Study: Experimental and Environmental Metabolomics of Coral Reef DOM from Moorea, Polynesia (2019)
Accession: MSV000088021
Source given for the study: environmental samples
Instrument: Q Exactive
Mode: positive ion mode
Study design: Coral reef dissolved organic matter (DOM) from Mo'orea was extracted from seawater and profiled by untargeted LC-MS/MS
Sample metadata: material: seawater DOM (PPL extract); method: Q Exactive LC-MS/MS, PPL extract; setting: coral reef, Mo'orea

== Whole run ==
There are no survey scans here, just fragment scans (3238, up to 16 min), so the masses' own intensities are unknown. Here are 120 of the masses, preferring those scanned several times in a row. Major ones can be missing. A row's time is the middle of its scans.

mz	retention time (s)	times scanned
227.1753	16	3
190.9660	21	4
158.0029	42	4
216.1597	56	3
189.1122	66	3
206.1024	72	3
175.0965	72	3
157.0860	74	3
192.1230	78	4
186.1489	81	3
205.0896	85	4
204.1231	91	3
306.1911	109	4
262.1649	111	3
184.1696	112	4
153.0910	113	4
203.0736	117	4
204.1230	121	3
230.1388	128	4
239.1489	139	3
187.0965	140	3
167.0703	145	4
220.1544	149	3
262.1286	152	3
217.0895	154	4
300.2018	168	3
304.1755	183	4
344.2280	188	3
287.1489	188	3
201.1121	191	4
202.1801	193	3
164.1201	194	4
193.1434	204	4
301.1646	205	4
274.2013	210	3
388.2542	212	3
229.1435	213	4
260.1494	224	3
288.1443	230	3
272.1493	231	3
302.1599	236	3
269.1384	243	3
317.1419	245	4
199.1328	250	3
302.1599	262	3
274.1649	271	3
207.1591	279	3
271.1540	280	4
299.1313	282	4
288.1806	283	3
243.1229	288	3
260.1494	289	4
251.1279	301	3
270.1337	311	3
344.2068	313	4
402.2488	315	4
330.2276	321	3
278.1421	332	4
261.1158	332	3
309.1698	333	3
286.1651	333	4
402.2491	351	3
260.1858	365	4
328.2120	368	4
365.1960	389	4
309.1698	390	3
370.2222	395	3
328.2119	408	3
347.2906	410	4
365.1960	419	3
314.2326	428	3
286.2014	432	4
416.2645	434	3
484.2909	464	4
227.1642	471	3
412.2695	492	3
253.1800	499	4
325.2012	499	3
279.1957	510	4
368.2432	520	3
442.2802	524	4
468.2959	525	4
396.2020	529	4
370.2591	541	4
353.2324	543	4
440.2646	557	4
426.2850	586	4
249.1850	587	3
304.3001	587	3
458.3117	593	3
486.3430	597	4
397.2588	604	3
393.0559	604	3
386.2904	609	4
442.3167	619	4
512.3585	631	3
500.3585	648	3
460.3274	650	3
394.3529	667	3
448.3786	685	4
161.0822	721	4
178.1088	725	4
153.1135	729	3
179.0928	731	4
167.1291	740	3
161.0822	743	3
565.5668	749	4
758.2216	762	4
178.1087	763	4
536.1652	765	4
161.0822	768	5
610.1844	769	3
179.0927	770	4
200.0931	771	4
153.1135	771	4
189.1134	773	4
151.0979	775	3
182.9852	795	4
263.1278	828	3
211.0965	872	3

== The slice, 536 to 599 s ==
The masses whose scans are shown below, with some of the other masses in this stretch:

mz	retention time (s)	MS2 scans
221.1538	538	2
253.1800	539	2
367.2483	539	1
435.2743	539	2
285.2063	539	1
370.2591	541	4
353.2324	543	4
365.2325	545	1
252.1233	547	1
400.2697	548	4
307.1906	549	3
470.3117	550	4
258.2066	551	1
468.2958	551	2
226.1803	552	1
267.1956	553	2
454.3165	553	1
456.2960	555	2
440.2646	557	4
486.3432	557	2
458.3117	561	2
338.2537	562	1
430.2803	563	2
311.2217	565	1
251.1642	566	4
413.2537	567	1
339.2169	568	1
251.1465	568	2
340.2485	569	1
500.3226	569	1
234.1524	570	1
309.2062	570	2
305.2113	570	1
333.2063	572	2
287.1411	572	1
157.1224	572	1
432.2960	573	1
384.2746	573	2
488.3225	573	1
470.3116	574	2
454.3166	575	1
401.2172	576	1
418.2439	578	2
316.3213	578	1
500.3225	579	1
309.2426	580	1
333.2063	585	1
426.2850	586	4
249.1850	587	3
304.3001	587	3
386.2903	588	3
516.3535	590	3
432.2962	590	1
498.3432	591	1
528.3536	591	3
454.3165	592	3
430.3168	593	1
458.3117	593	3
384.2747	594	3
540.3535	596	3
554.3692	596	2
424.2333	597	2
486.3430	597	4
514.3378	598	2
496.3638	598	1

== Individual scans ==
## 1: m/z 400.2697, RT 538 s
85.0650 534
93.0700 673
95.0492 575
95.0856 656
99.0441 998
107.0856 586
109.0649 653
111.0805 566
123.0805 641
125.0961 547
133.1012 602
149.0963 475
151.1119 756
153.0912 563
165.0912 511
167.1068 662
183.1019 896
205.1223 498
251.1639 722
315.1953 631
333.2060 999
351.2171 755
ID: Ion C21H38NO6+, likely [M+NH4]+ of C21H34O6; structure open.
Fragment ions:
85.0650 C5H9O+
93.0700 C7H9+
95.0492 C6H7O+
95.0856 C7H11+
99.0441 C5H7O2+
107.0856 C8H11+
109.0649 C7H9O+
111.0805 C7H11O+
183.1019 C10H15O3+
205.1223 C13H17O2+
251.1639 C15H23O3+
315.1953 C20H27O3+
333.2060 C20H29O4+
351.2171 C20H31O5+

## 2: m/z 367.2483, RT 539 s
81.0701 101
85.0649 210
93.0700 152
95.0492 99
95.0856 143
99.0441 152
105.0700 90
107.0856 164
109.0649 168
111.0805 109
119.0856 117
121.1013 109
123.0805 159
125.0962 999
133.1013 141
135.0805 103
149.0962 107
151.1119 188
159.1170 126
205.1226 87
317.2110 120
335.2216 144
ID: Ion C21H35O5+, likely [M+H]+ of C21H34O5; structure open.
Fragment ions:
81.0701 C6H9+
85.0649 C5H9O+
93.0700 C7H9+
95.0492 C6H7O+
95.0856 C7H11+
99.0441 C5H7O2+
105.0700 C8H9+
107.0856 C8H11+
109.0649 C7H9O+
111.0805 C7H11O+
119.0856 C9H11+
159.1170 C12H15+
205.1226 C13H17O2+
317.2110 C20H29O3+
335.2216 C20H31O4+ (loss of CH4O)

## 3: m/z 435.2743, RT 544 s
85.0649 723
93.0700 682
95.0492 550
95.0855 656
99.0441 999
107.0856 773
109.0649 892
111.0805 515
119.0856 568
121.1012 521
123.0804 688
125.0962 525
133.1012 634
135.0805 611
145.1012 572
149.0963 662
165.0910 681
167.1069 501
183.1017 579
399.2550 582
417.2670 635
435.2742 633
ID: The ion is C25H39O6+.
Fragment ions:
85.0649 C5H9O+
93.0700 C7H9+
95.0492 C6H7O+
95.0855 C7H11+
99.0441 C5H7O2+
107.0856 C8H11+
109.0649 C7H9O+
111.0805 C7H11O+
119.0856 C9H11+
183.1017 C10H15O3+
435.2742 C25H39O6+ (precursor)

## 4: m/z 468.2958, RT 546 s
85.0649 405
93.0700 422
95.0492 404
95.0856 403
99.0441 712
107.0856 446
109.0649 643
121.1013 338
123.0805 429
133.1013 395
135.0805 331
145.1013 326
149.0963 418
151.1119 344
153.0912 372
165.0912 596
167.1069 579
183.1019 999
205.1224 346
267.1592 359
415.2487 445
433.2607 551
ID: Ion C25H42NO7+, likely [M+NH4]+ of C25H38O7; structure open.
Fragment ions:
85.0649 C5H9O+
93.0700 C7H9+
95.0492 C6H7O+
95.0856 C7H11+
99.0441 C5H7O2+
107.0856 C8H11+
109.0649 C7H9O+
183.1019 C10H15O3+
205.1224 C13H17O2+
267.1592 C15H23O4+
415.2487 C25H35O5+ (loss of 2 H2O + NH3)

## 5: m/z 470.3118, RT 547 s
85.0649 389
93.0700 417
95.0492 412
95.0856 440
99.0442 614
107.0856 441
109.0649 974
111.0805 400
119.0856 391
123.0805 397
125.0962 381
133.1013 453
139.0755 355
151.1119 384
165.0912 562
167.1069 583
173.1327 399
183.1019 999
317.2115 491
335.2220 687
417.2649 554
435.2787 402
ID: Ion C25H44NO7+, likely [M+NH4]+ of C25H40O7; structure open.
Fragment ions:
85.0649 C5H9O+
93.0700 C7H9+
95.0492 C6H7O+
95.0856 C7H11+
99.0442 C5H7O2+
107.0856 C8H11+
109.0649 C7H9O+
111.0805 C7H11O+
119.0856 C9H11+
139.0755 C8H11O2+
173.1327 C13H17+
183.1019 C10H15O3+
335.2220 C20H31O4+
417.2649 C25H37O5+ (loss of 2 H2O + NH3)

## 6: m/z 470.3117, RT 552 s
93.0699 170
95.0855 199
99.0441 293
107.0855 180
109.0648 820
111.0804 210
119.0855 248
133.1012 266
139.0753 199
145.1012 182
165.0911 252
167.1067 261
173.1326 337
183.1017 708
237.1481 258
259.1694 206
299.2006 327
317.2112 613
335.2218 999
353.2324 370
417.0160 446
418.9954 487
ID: Ion C25H44NO7+, likely [M+NH4]+ of C25H40O7; structure open.
Fragment ions:
93.0699 C7H9+
95.0855 C7H11+
99.0441 C5H7O2+
107.0855 C8H11+
109.0648 C7H9O+
111.0804 C7H11O+
119.0855 C9H11+
139.0753 C8H11O2+
173.1326 C13H17+
183.1017 C10H15O3+
237.1481 C14H21O3+
335.2218 C20H31O4+
353.2324 C20H33O5+

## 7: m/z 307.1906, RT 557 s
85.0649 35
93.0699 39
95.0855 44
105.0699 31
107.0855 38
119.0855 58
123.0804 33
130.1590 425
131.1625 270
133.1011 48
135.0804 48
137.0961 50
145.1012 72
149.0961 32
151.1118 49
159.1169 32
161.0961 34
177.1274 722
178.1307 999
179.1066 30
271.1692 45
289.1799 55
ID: The ion is C18H27O4+. Much of the strong signal is not assigned to this ion.

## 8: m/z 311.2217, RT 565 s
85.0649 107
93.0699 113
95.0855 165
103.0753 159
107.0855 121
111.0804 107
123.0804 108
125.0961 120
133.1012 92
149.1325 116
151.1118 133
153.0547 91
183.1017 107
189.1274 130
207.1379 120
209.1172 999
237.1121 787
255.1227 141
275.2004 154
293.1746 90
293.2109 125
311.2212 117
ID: The ion is C18H31O4+. This scan alone may not settle the call.
Fragment ions:
85.0649 C5H9O+
93.0699 C7H9+
95.0855 C7H11+
103.0753 C5H11O2+
107.0855 C8H11+
111.0804 C7H11O+
149.1325 C11H17+
153.0547 C8H9O3+
183.1017 C10H15O3+
207.1379 C13H19O2+
209.1172 C12H17O3+
275.2004 C18H27O2+ (loss of 2 H2O)
293.2109 C18H29O3+ (loss of H2O)
311.2212 C18H31O4+ (precursor)

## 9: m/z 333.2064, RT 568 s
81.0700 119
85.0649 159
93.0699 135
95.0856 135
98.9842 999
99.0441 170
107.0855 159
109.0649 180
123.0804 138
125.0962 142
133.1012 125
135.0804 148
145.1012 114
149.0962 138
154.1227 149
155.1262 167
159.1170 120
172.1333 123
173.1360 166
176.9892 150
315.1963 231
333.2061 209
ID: The ion is C20H29O4+.
Fragment ions:
81.0700 C6H9+
85.0649 C5H9O+
93.0699 C7H9+
95.0856 C7H11+
99.0441 C5H7O2+
107.0855 C8H11+
109.0649 C7H9O+
159.1170 C12H15+
315.1963 C20H27O3+ (loss of H2O)
333.2061 C20H29O4+ (precursor)

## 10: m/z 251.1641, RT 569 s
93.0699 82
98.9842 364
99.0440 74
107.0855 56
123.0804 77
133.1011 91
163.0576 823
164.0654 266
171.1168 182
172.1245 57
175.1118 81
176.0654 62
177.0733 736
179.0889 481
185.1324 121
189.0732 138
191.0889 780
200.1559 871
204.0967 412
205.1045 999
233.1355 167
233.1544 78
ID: Ion C15H23O3+, likely [M+H]+ of C15H22O3; structure open. Much of the strong signal is not assigned to this ion.

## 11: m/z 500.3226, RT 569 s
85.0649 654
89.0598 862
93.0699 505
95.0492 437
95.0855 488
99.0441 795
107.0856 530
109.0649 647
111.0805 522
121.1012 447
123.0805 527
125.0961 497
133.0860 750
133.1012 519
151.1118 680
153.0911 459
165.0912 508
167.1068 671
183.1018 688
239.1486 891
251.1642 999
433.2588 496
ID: Ion C26H46NO8+, likely [M+NH4]+ of C26H42O8; structure open.
Fragment ions:
85.0649 C5H9O+
89.0598 C4H9O2+
93.0699 C7H9+
95.0492 C6H7O+
95.0855 C7H11+
99.0441 C5H7O2+
107.0856 C8H11+
109.0649 C7H9O+
111.0805 C7H11O+
183.1018 C10H15O3+
239.1486 C10H23O6+
251.1642 C15H23O3+
433.2588 C25H37O6+

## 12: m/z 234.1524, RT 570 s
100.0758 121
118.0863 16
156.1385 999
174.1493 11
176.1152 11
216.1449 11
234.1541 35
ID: Ion formula probably C11H24NO2S+.
Fragment ions:
100.0758 C5H10NO+
156.1385 C9H18NO+ (loss of C2H6OS)
234.1541 C11H24NO2S+ (precursor)

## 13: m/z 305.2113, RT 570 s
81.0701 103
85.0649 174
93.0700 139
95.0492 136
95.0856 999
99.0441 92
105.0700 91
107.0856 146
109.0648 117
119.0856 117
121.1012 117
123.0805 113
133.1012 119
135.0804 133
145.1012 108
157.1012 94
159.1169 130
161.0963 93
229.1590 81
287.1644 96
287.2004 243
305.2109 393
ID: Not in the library, but it fragments like Trestolone (CC1C=C2CC(=O)CCC2C2CCC3(C)C(O)CCC3C12) offset by +15.9949 = +O. So [M+H]+ of C19H28O3. The formula is firmer than the structure.
Fragment ions:
81.0701 C6H9+
93.0700 C7H9+
95.0492 C6H7O+
95.0856 C7H11+
99.0441 C5H7O2+
105.0700 C8H9+
107.0856 C8H11+
109.0648 C7H9O+
119.0856 C9H11+
157.1012 C12H13+
159.1169 C12H15+
161.0963 C11H13O+
229.1590 C16H21O+ (loss of C3H8O2)
287.2004 C19H27O2+ (loss of H2O)
305.2109 C19H29O3+ (precursor)

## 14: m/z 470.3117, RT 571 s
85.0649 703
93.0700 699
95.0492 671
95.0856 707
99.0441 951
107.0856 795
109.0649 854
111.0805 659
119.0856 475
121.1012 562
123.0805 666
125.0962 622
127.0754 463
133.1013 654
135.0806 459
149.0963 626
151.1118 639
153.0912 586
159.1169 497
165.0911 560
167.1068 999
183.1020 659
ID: Ion C25H44NO7+, likely [M+NH4]+ of C25H40O7; structure open.
Fragment ions:
85.0649 C5H9O+
93.0700 C7H9+
95.0492 C6H7O+
95.0856 C7H11+
99.0441 C5H7O2+
107.0856 C8H11+
109.0649 C7H9O+
111.0805 C7H11O+
119.0856 C9H11+
159.1169 C12H15+
183.1020 C10H15O3+

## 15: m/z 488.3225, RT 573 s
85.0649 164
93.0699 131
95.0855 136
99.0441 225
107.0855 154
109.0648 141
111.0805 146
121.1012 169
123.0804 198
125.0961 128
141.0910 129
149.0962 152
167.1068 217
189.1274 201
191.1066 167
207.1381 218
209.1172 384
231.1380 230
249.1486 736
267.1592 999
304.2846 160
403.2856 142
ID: Ion C25H46NO8+, likely [M+NH4]+ of C25H42O8; structure open.
Fragment ions:
85.0649 C5H9O+
93.0699 C7H9+
95.0855 C7H11+
99.0441 C5H7O2+
107.0855 C8H11+
109.0648 C7H9O+
111.0805 C7H11O+
141.0910 C8H13O2+
189.1274 C13H17O+
191.1066 C12H15O2+
207.1381 C13H19O2+
209.1172 C12H17O3+
231.1380 C15H19O2+
249.1486 C15H21O3+
267.1592 C15H23O4+
304.2846 C17H38NO3+

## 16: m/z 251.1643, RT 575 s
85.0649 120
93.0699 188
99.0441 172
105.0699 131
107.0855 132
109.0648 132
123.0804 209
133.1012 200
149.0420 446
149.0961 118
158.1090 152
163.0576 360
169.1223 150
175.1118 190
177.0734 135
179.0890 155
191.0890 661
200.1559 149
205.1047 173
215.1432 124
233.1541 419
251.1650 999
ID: Ion formula probably C15H23O3+.
Fragment ions:
85.0649 C5H9O+
93.0699 C7H9+
99.0441 C5H7O2+
105.0699 C8H9+
107.0855 C8H11+
109.0648 C7H9O+
158.1090 C12H14+•
169.1223 C10H17O2+ (loss of C5H6O)
175.1118 C12H15O+ (loss of C3H8O2)
215.1432 C15H19O+ (loss of 2 H2O)
233.1541 C15H21O2+ (loss of H2O)
251.1650 C15H23O3+ (precursor)

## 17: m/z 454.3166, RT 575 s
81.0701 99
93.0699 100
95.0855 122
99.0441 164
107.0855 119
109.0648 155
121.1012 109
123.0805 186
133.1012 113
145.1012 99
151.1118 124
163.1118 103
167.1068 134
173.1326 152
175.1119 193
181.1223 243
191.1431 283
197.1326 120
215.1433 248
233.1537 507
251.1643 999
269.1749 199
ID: Ion C25H44NO6+, likely [M+NH4]+ of C25H40O6; structure open.
Fragment ions:
81.0701 C6H9+
93.0699 C7H9+
95.0855 C7H11+
99.0441 C5H7O2+
107.0855 C8H11+
109.0648 C7H9O+
163.1118 C11H15O+
173.1326 C13H17+
175.1119 C12H15O+
181.1223 C11H17O2+
191.1431 C13H19O+
197.1326 C15H17+
215.1433 C15H19O+
233.1537 C15H21O2+
251.1643 C15H23O3+
269.1749 C15H25O4+

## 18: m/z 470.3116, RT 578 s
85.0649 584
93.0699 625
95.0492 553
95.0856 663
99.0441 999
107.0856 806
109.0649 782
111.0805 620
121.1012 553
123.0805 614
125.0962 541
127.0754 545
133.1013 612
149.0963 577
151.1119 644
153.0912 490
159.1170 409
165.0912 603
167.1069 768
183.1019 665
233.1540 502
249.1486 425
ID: Ion C25H44NO7+, likely [M+NH4]+ of C25H40O7; structure open.
Fragment ions:
85.0649 C5H9O+
93.0699 C7H9+
95.0492 C6H7O+
95.0856 C7H11+
99.0441 C5H7O2+
107.0856 C8H11+
109.0649 C7H9O+
111.0805 C7H11O+
159.1170 C12H15+
183.1019 C10H15O3+
233.1540 C15H21O2+
249.1486 C15H21O3+

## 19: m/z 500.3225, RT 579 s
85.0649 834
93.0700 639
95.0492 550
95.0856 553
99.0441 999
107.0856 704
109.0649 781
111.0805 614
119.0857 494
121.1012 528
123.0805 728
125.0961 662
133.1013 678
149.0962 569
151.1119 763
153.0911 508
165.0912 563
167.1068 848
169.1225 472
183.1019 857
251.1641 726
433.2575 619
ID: Ion C26H46NO8+, likely [M+NH4]+ of C26H42O8; structure open.
Fragment ions:
85.0649 C5H9O+
93.0700 C7H9+
95.0492 C6H7O+
95.0856 C7H11+
99.0441 C5H7O2+
107.0856 C8H11+
109.0649 C7H9O+
111.0805 C7H11O+
119.0857 C9H11+
169.1225 C10H17O2+
183.1019 C10H15O3+
251.1641 C15H23O3+
433.2575 C25H37O6+

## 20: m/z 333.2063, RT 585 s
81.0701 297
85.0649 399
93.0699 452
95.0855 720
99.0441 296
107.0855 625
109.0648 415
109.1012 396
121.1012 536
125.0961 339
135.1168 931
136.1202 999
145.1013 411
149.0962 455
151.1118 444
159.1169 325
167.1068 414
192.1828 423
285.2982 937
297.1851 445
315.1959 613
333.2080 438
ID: The ion is C20H29O4+.
Fragment ions:
81.0701 C6H9+
85.0649 C5H9O+
93.0699 C7H9+
95.0855 C7H11+
99.0441 C5H7O2+
107.0855 C8H11+
109.0648 C7H9O+
109.1012 C8H13+
135.1168 C10H15+
159.1169 C12H15+
297.1851 C20H25O2+ (loss of 2 H2O)
315.1959 C20H27O3+ (loss of H2O)
333.2080 C20H29O4+ (precursor)

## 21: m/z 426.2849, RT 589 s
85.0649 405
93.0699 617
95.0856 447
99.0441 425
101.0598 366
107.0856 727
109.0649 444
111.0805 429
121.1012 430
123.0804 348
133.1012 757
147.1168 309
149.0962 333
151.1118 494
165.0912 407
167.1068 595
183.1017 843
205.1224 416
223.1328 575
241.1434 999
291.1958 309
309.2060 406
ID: Ion C23H40NO6+, likely [M+NH4]+ of C23H36O6; structure open.
Fragment ions:
85.0649 C5H9O+
93.0699 C7H9+
95.0856 C7H11+
99.0441 C5H7O2+
101.0598 C5H9O2+
107.0856 C8H11+
109.0649 C7H9O+
111.0805 C7H11O+
183.1017 C10H15O3+
205.1224 C13H17O2+
223.1328 C13H19O3+
241.1434 C13H21O4+
291.1958 C18H27O3+
309.2060 C18H29O4+

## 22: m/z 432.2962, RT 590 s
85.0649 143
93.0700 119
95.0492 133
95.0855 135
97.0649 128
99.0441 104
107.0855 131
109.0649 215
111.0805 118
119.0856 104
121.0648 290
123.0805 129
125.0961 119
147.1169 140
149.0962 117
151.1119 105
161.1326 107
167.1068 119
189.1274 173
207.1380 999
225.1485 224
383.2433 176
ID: Ion C22H42NO7+, likely [M+NH4]+ of C22H38O7; structure open.
Fragment ions:
85.0649 C5H9O+
93.0700 C7H9+
95.0492 C6H7O+
95.0855 C7H11+
97.0649 C6H9O+
99.0441 C5H7O2+
107.0855 C8H11+
109.0649 C7H9O+
111.0805 C7H11O+
119.0856 C9H11+
161.1326 C12H17+
189.1274 C13H17O+
207.1380 C13H19O2+
225.1485 C13H21O3+
383.2433 C21H35O6+

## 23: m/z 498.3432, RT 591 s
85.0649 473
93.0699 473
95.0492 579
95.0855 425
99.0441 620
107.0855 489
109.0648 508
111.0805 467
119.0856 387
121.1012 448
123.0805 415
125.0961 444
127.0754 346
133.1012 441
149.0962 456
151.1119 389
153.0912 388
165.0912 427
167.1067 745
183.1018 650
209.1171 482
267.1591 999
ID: Ion C27H48NO7+, likely [M+NH4]+ of C27H44O7; structure open.
Fragment ions:
85.0649 C5H9O+
93.0699 C7H9+
95.0492 C6H7O+
95.0855 C7H11+
99.0441 C5H7O2+
107.0855 C8H11+
109.0648 C7H9O+
111.0805 C7H11O+
119.0856 C9H11+
183.1018 C10H15O3+
209.1171 C12H17O3+
267.1591 C15H23O4+

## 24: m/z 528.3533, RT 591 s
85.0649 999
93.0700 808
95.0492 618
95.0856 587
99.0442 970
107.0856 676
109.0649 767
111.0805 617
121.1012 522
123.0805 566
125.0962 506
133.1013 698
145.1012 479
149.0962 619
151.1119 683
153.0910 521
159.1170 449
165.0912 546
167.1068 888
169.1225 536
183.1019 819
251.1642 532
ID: Ion C28H50NO8+, likely [M+NH4]+ of C28H46O8; structure open.
Fragment ions:
85.0649 C5H9O+
93.0700 C7H9+
95.0492 C6H7O+
95.0856 C7H11+
99.0442 C5H7O2+
107.0856 C8H11+
109.0649 C7H9O+
111.0805 C7H11O+
159.1170 C12H15+
169.1225 C10H17O2+
183.1019 C10H15O3+
251.1642 C15H23O3+

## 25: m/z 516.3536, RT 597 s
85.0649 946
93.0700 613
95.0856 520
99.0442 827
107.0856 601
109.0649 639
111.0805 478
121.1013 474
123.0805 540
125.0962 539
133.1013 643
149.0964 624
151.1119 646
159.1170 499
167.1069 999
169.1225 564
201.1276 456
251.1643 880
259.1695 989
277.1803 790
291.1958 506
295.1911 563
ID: Ion C27H50NO8+, likely [M+NH4]+ of C27H46O8; structure open.
Fragment ions:
85.0649 C5H9O+
93.0700 C7H9+
95.0856 C7H11+
99.0442 C5H7O2+
107.0856 C8H11+
109.0649 C7H9O+
111.0805 C7H11O+
159.1170 C12H15+
169.1225 C10H17O2+
201.1276 C14H17O+
251.1643 C15H23O3+
259.1695 C17H23O2+
277.1803 C17H25O3+
295.1911 C17H27O4+

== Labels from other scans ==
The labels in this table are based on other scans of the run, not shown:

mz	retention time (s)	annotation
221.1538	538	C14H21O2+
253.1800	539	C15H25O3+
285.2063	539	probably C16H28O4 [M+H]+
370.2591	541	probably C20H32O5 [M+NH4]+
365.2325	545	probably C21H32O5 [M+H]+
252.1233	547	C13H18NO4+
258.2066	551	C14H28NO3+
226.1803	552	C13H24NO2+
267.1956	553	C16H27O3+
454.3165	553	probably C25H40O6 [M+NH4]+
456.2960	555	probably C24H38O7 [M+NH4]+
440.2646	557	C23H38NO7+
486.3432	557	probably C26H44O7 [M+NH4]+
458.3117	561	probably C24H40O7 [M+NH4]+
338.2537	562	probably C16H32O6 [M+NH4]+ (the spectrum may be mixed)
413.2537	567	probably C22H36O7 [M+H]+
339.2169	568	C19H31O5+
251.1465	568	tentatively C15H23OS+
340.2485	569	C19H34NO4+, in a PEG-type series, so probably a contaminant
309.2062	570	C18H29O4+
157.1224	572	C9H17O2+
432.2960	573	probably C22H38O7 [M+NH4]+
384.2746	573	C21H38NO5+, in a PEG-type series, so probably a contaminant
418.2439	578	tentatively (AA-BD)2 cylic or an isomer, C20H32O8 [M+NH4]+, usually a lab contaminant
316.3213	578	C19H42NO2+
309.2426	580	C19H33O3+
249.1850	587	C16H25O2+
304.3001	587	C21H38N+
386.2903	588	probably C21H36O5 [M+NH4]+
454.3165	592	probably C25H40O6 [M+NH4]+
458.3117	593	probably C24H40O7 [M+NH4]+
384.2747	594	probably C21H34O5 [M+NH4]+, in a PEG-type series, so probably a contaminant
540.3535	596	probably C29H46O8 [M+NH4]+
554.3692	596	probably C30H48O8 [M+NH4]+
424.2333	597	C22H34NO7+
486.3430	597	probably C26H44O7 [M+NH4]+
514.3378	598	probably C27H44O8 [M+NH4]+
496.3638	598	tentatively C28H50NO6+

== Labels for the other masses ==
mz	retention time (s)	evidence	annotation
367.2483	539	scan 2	probably C21H34O5 [M+H]+
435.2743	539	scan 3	C25H39O6+
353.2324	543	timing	probably [M+H]+ of the molecule that gives 370.2591 (C20H32O5)
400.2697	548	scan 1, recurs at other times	probably C21H34O6 [M+NH4]+ (perhaps background, or a peak's tail)
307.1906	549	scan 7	probably C18H27O4+ (the spectrum may be mixed)
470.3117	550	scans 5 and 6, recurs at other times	probably C25H40O7 [M+NH4]+ (perhaps background, or a peak's tail)
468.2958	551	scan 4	probably C25H38O7 [M+NH4]+
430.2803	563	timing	probably [M+NH4]+ of the molecule that gives 413.2537 (C22H36O7)
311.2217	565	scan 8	probably C18H31O4+
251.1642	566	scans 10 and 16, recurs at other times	probably C15H22O3 [M+H]+ (the spectrum may be mixed) (perhaps background, or a peak's tail)
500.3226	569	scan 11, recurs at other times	probably C26H42O8 [M+NH4]+ (perhaps background, or a peak's tail)
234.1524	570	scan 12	tentatively C11H24NO2S+
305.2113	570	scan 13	probably C19H28O3 [M+H]+
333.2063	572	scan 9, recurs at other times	C20H29O4+ (perhaps background, or a peak's tail)
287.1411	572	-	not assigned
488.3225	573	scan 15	probably C25H42O8 [M+NH4]+
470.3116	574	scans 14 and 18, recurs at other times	probably C25H40O7 [M+NH4]+ (perhaps background, or a peak's tail)
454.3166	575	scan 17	probably C25H40O6 [M+NH4]+
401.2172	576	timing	probably [M+H]+ of the molecule that gives 418.2439 (tentatively (AA-BD)2 cylic or an isomer), usually a lab contaminant
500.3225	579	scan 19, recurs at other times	probably C26H42O8 [M+NH4]+ (perhaps background, or a peak's tail)
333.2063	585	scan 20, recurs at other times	C20H29O4+ (perhaps background, or a peak's tail)
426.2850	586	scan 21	probably C23H36O6 [M+NH4]+
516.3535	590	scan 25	probably C27H46O8 [M+NH4]+, in a PEG-type series, so probably a contaminant
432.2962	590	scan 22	probably C22H38O7 [M+NH4]+
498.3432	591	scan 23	probably C27H44O7 [M+NH4]+
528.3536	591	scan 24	probably C28H46O8 [M+NH4]+
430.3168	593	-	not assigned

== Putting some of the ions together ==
- At 541 s, 2 masses probably come from one molecule, C20H32O5: 370.2591 [M+NH4]+ and 353.2324 [M+H]+.
- At 567 s, 2 masses probably come from one molecule, C22H36O7: 413.2537 [M+H]+ and 430.2803 [M+NH4]+.
- At 578 s, 2 masses probably come from one molecule, tentatively (AA-BD)2 cylic or an isomer (C20H32O8), usually a lab contaminant: 418.2439 [M+NH4]+ and 401.2172 [M+H]+.